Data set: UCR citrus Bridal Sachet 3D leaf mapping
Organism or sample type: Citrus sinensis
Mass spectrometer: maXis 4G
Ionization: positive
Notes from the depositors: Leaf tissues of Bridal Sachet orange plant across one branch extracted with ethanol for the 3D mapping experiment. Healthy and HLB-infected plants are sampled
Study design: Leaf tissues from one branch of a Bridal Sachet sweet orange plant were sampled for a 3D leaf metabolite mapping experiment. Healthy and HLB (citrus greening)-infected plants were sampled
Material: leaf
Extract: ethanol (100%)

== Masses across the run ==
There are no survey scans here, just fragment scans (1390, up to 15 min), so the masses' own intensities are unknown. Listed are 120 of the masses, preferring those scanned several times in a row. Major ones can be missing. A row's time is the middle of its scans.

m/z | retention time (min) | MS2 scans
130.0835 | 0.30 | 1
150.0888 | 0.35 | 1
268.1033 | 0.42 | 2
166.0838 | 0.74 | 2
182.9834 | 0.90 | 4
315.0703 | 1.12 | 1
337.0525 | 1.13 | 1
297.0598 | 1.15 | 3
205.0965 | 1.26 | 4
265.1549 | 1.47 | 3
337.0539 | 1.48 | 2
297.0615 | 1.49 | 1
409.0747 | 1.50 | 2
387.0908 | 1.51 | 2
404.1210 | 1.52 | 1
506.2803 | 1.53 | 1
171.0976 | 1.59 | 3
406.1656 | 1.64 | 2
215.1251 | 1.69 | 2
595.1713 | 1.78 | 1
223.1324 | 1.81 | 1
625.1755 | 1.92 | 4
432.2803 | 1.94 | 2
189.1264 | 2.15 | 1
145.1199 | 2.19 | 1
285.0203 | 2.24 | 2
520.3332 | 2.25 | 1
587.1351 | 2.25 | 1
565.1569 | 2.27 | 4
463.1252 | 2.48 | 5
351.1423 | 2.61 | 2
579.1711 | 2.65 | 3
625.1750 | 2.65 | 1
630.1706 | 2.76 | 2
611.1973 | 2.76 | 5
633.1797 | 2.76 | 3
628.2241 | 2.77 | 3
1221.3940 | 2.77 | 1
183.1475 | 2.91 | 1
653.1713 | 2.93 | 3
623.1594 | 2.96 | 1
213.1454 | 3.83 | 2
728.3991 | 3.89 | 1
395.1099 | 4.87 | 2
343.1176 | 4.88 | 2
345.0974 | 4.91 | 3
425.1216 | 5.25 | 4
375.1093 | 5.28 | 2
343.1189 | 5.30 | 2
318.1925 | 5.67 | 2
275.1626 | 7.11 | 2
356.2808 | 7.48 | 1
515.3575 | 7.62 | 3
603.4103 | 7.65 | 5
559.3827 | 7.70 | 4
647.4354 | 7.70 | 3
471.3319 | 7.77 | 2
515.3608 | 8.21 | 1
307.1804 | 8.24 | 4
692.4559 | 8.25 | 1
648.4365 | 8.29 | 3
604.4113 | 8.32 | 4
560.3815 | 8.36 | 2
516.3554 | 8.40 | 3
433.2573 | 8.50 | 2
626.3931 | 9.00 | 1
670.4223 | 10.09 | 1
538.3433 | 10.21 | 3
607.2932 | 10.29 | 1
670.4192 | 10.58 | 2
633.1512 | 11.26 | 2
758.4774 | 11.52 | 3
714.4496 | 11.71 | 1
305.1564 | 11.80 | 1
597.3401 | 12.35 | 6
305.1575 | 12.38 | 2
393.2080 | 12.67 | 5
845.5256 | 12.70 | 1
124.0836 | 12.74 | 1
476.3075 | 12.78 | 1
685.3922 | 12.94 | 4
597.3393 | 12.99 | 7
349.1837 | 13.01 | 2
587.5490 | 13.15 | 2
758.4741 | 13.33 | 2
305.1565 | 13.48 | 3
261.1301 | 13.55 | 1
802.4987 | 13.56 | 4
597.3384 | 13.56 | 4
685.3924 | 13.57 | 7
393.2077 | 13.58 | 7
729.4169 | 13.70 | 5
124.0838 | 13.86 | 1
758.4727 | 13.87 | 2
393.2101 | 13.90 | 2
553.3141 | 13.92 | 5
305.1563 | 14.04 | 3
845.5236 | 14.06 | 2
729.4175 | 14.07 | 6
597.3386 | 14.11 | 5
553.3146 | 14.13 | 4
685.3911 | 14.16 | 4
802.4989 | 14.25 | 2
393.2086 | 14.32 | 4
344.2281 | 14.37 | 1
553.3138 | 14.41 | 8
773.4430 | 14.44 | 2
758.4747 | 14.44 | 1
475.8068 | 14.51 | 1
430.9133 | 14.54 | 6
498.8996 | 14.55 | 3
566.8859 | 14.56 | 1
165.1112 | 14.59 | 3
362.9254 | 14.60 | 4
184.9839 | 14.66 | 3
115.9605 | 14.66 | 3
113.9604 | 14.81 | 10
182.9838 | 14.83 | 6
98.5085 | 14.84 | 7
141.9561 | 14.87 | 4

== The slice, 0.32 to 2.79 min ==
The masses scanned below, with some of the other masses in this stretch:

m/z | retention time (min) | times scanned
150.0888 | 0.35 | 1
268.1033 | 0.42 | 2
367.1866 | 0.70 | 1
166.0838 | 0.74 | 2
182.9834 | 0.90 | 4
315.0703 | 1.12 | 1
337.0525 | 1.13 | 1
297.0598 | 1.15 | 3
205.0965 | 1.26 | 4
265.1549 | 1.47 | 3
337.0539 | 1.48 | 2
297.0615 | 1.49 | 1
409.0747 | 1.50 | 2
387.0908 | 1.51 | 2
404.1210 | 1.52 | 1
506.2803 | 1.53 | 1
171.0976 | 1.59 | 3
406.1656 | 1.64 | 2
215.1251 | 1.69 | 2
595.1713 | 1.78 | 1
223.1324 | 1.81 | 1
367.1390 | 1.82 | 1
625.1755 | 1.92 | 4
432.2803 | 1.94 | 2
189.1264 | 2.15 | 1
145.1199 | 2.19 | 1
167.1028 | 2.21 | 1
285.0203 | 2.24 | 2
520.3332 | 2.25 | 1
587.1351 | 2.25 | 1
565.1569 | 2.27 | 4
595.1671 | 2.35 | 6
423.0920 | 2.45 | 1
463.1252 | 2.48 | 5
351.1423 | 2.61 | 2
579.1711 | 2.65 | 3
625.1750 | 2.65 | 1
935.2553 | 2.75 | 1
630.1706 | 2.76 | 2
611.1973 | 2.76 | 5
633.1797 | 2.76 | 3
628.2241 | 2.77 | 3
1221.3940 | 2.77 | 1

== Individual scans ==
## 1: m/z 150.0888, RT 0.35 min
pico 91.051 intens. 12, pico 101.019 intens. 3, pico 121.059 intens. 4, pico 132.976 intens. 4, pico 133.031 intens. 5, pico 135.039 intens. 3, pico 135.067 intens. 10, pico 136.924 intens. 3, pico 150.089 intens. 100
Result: Ion formula probably C7H13NNaO+.

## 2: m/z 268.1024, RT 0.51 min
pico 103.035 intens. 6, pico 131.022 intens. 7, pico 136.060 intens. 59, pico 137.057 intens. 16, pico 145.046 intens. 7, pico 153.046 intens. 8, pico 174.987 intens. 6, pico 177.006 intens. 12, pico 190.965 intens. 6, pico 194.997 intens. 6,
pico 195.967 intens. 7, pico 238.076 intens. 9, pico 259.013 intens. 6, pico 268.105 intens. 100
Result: C10H14N5O4+; most likely C10H13N5O4 as [M+H]+. No structure assigned. Class: Purine nucleosides. This scan alone may not settle the call.
Fragment ions:
136.060 C4H10NO4+
137.057 C3H9N2O4+
268.105 precursor
Ranked candidates for C10H13N5O4 [M+H]+:
Adenosine, Nc1ncnc2c1ncn2C1OC(CO)C(O)C1O 18%
2-(6-aminopurin-9-yl)-5-methoxyoxolane-3,4-diol, COC1OC(n2cnc3c(N)ncnc32)C(O)C1O 8%
other 74%

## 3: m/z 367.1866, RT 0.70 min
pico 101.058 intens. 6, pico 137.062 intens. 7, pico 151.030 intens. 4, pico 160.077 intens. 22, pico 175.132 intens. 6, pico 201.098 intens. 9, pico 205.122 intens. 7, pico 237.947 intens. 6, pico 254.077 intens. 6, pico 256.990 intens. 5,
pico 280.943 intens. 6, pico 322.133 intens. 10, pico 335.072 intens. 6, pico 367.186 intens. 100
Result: The ion is C18H27N2O6+. This scan alone may not settle the call.

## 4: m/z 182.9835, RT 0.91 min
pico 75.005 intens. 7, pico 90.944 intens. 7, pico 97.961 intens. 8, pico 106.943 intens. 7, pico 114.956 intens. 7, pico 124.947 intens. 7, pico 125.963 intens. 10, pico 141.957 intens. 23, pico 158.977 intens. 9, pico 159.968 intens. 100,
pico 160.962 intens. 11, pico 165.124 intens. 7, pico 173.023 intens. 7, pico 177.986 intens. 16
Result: Likely inorganic or metal-containing ion. This scan alone may not settle the call.

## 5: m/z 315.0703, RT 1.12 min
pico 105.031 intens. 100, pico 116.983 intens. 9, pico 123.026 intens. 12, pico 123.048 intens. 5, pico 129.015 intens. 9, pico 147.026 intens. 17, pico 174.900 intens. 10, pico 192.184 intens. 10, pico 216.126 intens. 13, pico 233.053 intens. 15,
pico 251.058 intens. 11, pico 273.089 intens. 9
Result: The ion is C13H15O9+. This ion alone may not settle the call. Much of the strong signal is not assigned to this ion.

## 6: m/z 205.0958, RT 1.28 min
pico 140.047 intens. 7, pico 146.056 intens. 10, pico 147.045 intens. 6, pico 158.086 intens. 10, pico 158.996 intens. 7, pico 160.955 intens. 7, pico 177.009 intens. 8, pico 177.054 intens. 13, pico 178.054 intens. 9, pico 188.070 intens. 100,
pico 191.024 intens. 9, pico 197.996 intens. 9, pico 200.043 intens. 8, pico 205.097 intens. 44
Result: Ion formula probably C11H13N2O2+.
Fragment ions:
188.070 C11H10NO2+
205.097 precursor

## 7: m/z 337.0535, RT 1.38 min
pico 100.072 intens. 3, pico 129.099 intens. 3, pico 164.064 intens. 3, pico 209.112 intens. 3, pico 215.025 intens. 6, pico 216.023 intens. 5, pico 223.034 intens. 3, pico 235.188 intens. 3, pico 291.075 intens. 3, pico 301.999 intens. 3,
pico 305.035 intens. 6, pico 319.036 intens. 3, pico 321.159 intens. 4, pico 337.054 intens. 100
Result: The ion is C13H14NaO9+. This ion alone may not settle the call.

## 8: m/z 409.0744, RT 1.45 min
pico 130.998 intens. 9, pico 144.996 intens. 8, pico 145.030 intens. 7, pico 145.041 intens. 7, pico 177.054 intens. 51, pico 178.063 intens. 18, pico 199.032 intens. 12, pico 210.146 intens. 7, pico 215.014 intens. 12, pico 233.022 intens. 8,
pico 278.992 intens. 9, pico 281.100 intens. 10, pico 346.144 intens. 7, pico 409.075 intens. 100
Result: [M+Na]+ of C16H18O11, probably O-Feruloylgalactaric acid, COc1cc(C=CC(=O)OC(C(=O)O)C(O)C(O)C(O)C(=O)O)ccc1O. Class: Organooxygen compounds. This scan alone may not settle the call.
Fragment ions:
130.998 C4H3O5+
177.054 C10H9O3+ feruloyl acylium
278.992 C6H8NaO11+
409.075 precursor
Ranked candidates for C16H18O11 [M+Na]+:
O-Feruloylgalactaric acid, COc1cc(C=CC(=O)OC(C(=O)O)C(O)C(O)C(O)C(=O)O)ccc1O 80%
other 20%

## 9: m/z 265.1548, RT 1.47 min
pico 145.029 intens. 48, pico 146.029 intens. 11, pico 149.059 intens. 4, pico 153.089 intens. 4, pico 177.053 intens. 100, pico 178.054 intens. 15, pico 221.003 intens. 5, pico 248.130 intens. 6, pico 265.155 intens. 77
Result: C14H20N2O3, seen as [M+H]+. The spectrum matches Feruloylputrescine, COc1cc(C=CC(=O)NCCCCN)ccc1O (MSI level 2). Compound class: Phenylpropanoids and polyketides / Cinnamic acids and derivatives.
Fragment ions:
145.029 C9H5O2+
149.059 C9H9O2+
177.053 C10H9O3+ feruloyl acylium
265.155 precursor

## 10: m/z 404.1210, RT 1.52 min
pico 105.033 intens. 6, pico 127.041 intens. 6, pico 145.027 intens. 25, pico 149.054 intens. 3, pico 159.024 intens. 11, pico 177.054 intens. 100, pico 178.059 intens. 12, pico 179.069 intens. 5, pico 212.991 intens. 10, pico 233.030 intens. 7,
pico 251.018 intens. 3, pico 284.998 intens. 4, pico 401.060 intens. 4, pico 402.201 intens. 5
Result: Elutes with scan 8, and the two masses fit one molecule, C16H18O11, as [M+Na]+ there and [M+NH4]+ here. [M+NH4]+ of C16H18O11, probably O-Feruloylgalactaric acid, COc1cc(C=CC(=O)OC(C(=O)O)C(O)C(O)C(O)C(=O)O)ccc1O.
Fragment ions:
105.033 C7H5O+
145.027 C9H5O2+
177.054 C10H9O3+ feruloyl acylium
179.069 C10H11O3+
233.030 C8H9O8+
Ranked candidates for C16H18O11 [M+NH4]+:
O-Feruloylgalactaric acid, COc1cc(C=CC(=O)OC(C(=O)O)C(O)C(O)C(O)C(=O)O)ccc1O 79%
other 21%

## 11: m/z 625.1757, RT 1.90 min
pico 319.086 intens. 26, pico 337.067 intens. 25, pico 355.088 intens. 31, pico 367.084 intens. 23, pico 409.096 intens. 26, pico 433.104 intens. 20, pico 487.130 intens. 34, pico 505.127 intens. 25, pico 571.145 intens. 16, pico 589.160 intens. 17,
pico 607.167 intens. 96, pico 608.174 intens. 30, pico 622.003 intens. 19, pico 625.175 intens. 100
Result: The ion is C28H33O16+.
Fragment ions:
319.086 C9H19O12+
337.067 C19H13O6+
355.088 C12H19O12+
367.084 C13H19O12+
409.096 C15H21O13+
487.130 C17H27O16+
571.145 C28H27O13+
607.167 C28H31O15+
625.175 precursor

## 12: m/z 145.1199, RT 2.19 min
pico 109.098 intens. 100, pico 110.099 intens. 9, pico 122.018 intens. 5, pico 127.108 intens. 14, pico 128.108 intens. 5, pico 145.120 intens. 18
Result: Neutral losses: H2O to 127.108, 2 H2O to 109.098.

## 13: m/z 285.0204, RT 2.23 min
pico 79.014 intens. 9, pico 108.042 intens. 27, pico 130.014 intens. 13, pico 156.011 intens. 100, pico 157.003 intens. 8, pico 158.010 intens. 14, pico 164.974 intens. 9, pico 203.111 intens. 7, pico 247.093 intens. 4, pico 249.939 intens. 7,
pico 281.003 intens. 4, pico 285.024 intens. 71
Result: Tentative formulas, best first: C7H13N2O6S2+, score 0.10.

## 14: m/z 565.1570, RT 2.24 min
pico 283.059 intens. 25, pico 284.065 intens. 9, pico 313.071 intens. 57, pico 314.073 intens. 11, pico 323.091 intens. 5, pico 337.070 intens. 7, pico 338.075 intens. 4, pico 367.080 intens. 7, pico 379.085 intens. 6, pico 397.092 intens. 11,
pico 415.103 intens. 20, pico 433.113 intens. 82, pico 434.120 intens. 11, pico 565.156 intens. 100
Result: The ion is C26H29O14+. Class: Flavonoids.
Fragment ions:
283.059 C16H11O5+
313.071 C17H13O6+
323.091 C19H15O5+
337.070 C19H13O6+
367.080 C20H15O7+
379.085 C14H19O12+
397.092 C21H17O8+
433.113 C21H21O10+
565.156 precursor

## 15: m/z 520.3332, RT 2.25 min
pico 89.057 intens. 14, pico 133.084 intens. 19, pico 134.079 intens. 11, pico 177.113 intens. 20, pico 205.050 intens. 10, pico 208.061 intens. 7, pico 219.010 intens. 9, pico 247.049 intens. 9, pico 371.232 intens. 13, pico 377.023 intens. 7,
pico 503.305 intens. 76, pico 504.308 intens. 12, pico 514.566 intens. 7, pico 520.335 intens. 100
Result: Ion formula probably C22H50NO12+.
Fragment ions:
205.050 C11H9O4+
208.061 C10H10NO4+
503.305 C22H47O12+
520.335 precursor

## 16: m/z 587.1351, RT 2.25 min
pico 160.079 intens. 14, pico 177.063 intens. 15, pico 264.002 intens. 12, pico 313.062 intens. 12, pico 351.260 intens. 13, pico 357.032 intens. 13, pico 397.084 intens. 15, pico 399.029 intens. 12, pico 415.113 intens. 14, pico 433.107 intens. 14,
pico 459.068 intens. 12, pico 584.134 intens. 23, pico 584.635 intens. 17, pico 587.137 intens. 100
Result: Ion formula probably C26H28NaO14+. This scan alone may not settle the call.
Fragment ions:
357.032 C10H13O14+
399.029 C17H12NaO10+
433.107 C19H22NaO10+
587.137 precursor

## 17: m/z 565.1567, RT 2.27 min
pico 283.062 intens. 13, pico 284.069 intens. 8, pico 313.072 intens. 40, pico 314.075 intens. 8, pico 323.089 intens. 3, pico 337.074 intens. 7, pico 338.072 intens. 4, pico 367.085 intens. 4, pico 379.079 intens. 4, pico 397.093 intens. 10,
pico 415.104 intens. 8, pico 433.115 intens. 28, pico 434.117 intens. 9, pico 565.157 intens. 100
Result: The ion is C26H29O14+. Class: Flavonoids.
Fragment ions:
283.062 C16H11O5+
313.072 C17H13O6+
323.089 C19H15O5+
337.074 C12H17O11+
367.085 C13H19O12+
433.115 C21H21O10+
565.157 precursor

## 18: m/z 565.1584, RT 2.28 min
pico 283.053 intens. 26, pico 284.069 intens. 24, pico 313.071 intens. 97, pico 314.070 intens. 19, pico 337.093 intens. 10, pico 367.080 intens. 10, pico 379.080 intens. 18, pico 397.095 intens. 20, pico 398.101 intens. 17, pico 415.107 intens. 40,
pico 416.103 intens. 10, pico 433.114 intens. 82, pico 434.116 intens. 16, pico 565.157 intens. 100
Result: The ion is C26H29O14+.
Fragment ions:
313.071 C17H13O6+
367.080 C20H15O7+
397.095 C14H21O13+
415.107 C14H23O14+
433.114 C21H21O10+
565.157 precursor

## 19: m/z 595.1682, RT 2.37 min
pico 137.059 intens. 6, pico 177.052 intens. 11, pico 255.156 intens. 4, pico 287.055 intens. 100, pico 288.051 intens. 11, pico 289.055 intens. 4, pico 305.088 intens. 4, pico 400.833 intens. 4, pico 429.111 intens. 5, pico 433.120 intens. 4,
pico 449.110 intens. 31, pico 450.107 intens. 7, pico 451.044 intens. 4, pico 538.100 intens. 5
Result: The ion is C27H31O15+. Class: Flavonoids.
Fragment ions:
137.059 C8H9O2+
255.156 C14H23O4+
287.055 C15H11O6+
305.088 C12H17O9+
449.110 C21H21O11+

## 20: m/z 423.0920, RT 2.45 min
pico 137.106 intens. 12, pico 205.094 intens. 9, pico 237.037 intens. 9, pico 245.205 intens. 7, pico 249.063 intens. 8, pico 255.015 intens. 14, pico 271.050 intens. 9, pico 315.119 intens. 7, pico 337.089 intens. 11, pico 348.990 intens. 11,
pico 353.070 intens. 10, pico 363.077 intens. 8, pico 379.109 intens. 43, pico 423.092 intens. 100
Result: Ion formula probably C17H20NaO11+. This scan alone may not settle the call.

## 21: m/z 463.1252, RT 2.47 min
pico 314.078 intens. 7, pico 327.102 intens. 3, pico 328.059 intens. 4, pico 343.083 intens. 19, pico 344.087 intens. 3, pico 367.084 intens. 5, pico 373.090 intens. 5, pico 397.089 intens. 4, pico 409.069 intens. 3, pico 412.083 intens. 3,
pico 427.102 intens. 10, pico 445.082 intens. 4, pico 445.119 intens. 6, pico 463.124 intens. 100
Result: The ion is C22H23O11+. Class: Flavonoids.
Fragment ions:
343.083 C18H15O7+
373.090 C19H17O8+
397.089 C21H17O8+
427.102 C22H19O9+
463.124 precursor

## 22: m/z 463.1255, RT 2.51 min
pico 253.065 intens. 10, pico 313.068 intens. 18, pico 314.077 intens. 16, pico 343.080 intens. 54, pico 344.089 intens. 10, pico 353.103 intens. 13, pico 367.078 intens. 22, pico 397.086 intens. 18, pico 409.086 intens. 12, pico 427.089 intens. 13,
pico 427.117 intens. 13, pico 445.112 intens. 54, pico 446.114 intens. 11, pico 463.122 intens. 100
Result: The ion is C22H23O11+.
Fragment ions:
313.068 C17H13O6+
343.080 C18H15O7+
367.078 C20H15O7+
445.112 C22H21O10+
463.122 precursor

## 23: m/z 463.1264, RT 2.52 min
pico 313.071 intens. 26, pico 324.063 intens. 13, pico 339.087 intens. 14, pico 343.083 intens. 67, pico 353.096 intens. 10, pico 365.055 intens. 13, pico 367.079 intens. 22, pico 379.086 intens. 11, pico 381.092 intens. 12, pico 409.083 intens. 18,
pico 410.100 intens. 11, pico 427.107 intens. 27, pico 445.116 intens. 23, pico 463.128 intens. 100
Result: Neutral losses: H2O to 445.116, 2 H2O to 427.107. Tentative formulas, best first: C20H23N4O7S+, score 0.21; C28H19N2O5+, score 0.14.

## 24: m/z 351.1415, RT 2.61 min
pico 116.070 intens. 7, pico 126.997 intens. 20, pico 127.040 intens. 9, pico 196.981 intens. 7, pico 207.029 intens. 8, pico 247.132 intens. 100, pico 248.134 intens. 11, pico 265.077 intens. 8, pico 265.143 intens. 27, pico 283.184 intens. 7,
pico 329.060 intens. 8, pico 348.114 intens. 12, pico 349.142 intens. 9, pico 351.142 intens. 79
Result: Neutral losses: C3H2O3 to 265.143. By mass alone: 116.070 C5H10NO2+.

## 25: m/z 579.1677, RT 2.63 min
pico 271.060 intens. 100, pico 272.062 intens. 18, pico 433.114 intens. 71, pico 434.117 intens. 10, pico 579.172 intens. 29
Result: [M+H]+ of C27H30O14; a weak lead is Isorhoifolin, CC1OC(OCC2OC(Oc3cc(O)c4c(=O)cc(-c5ccc(O)cc5)oc4c3)C(O)C(O)C2O)C(O)C(O)C1O or something close to it.
Fragment ions:
271.060 C15H11O5+
433.114 C21H21O10+
579.172 precursor

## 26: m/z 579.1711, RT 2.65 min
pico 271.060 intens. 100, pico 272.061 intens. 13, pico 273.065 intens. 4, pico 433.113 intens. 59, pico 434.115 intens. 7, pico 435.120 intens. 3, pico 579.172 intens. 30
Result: [M+H]+ of C27H30O14; a weak lead is Isorhoifolin, CC1OC(OCC2OC(Oc3cc(O)c4c(=O)cc(-c5ccc(O)cc5)oc4c3)C(O)C(O)C2O)C(O)C(O)C1O or something close to it.
Fragment ions:
271.060 C15H11O5+
433.113 C21H21O10+
579.172 precursor

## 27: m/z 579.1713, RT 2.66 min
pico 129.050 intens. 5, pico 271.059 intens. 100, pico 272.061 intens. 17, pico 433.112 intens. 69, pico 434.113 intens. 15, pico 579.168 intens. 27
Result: [M+H]+ of C27H30O14; a weak lead is Isorhoifolin, CC1OC(OCC2OC(Oc3cc(O)c4c(=O)cc(-c5ccc(O)cc5)oc4c3)C(O)C(O)C2O)C(O)C(O)C1O or something close to it.
Fragment ions:
271.059 C15H11O5+
433.112 C21H21O10+
579.168 precursor

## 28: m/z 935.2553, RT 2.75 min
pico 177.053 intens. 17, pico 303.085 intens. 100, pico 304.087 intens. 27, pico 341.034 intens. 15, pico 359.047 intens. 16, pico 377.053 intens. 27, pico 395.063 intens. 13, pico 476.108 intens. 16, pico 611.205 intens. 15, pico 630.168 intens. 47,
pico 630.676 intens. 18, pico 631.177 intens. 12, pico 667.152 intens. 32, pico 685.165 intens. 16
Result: Ion formula probably C39H51O26+. This scan alone may not settle the call.
Fragment ions:
177.053 C10H9O3+
303.085 C16H15O6+
341.034 C10H13O13+
377.053 C10H17O15+
Ranked candidates for C39H50O26 [M+H]+:
CC1OC(OC2C(O)C(CO)OC(OCC3OC(Oc4c(-c5ccc(O)c(O)c5)oc5cc(O)cc(O)c5c4=O)C(O)C(O)C3O)C2O)C(O)C(OC2OC(CO)C(O)C(O)C2O)C1O 5%
Quercetin 3-sophorotrioside 7-rhamnoside, CC1OC(Oc2cc(O)c3c(=O)c(OC4OC(CO)C(O)C(O)C4OC4OC(CO)C(O)C(O)C4OC4OC(CO)C(O)C(O)C4O)c(-c4ccc(O)c(O)c4)oc3c2)C(O)C(O)C1O 4%
CC1OC(OCC2OC(OC3C(OC4C(Oc5c(-c6ccc(O)c(O)c6)oc6cc(O)cc(O)c6c5=O)OC(CO)C(O)C4O)OC(CO)C(O)C3O)C(O)C(O)C2O)C(O)C(O)C1O 3%
CC1OC(OCC2OC(Oc3c(-c4ccc(O)c(O)c4)oc4cc(O)cc(O)c4c3=O)C(OC3OC(CO)C(O)C(O)C3OC3OC(CO)C(O)C(O)C3O)C(O)C2O)C(O)C(O)C1O 3%
CC1OC(OCC2OC(Oc3c(-c4ccc(O)c(O)c4)oc4cc(OC5OC(CO)C(O)C(O)C5OC5OC(CO)C(O)C(O)C5O)cc(O)c4c3=O)C(O)C(O)C2O)C(O)C(O)C1O 3%
other 82%

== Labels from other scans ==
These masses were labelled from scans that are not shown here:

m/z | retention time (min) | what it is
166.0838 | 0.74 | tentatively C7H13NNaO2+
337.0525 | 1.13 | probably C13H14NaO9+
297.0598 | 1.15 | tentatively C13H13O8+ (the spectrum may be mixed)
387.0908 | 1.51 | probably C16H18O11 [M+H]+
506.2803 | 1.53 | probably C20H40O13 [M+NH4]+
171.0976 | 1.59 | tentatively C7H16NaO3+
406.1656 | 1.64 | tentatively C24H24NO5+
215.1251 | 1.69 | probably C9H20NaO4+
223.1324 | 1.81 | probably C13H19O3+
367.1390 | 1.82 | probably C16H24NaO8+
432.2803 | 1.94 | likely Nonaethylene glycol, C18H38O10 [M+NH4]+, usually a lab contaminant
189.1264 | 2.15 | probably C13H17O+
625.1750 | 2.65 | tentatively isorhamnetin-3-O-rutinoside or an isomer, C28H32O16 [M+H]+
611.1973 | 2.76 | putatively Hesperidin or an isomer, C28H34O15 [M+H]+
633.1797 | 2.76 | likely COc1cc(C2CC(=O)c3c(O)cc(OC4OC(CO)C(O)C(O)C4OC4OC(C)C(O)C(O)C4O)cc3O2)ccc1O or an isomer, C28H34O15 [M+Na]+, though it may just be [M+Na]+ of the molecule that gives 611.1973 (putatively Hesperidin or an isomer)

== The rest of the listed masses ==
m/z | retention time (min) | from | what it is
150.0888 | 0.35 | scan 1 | tentatively C7H13NNaO+
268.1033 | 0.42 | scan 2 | probably C10H13N5O4 [M+H]+
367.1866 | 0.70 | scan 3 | probably C18H27N2O6+
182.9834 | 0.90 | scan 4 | probably an inorganic or metal-containing ion
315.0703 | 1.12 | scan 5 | probably C13H15O9+ (the spectrum may be mixed)
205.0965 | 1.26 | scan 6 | tentatively C11H13N2O2+
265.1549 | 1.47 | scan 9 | putatively Feruloylputrescine, C14H20N2O3 [M+H]+
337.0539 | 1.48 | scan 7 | probably C13H14NaO9+
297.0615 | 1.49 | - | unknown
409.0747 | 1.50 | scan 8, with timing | probably [M+Na]+ of the molecule that gives 404.1210 (likely O-Feruloylgalactaric acid)
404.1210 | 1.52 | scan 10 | likely O-Feruloylgalactaric acid, C16H18O11 [M+NH4]+
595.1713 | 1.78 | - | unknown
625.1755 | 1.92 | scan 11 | C28H33O16+
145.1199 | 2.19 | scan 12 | unknown
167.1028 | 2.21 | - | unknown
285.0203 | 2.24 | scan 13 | unknown
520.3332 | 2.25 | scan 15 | tentatively C22H50NO12+
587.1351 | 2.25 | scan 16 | tentatively C26H28NaO14+
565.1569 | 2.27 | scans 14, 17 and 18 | C26H29O14+
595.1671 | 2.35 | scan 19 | C27H31O15+
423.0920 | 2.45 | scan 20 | tentatively C17H20NaO11+
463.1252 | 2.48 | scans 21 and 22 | C22H23O11+
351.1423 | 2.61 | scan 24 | unknown
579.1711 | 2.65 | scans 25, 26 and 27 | tentatively Isorhoifolin or an isomer, C27H30O14 [M+H]+
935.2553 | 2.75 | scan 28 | tentatively C39H51O26+
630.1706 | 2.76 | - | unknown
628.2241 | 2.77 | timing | probably [M+NH4]+ of the molecule that gives 611.1973 (putatively Hesperidin or an isomer)
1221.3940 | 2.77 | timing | probably [2M+H]+ of the molecule that gives 611.1973 (putatively Hesperidin or an isomer)

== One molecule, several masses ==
- At 1.52 min, 2 masses probably come from one molecule, likely O-Feruloylgalactaric acid (C16H18O11): 404.1210 [M+NH4]+ and 409.0747 [M+Na]+.
- At 2.76 min, 3 masses probably come from one molecule, putatively Hesperidin or an isomer (C28H34O15): 611.1973 [M+H]+, 628.2241 [M+NH4]+ and 1221.3940 [2M+H]+.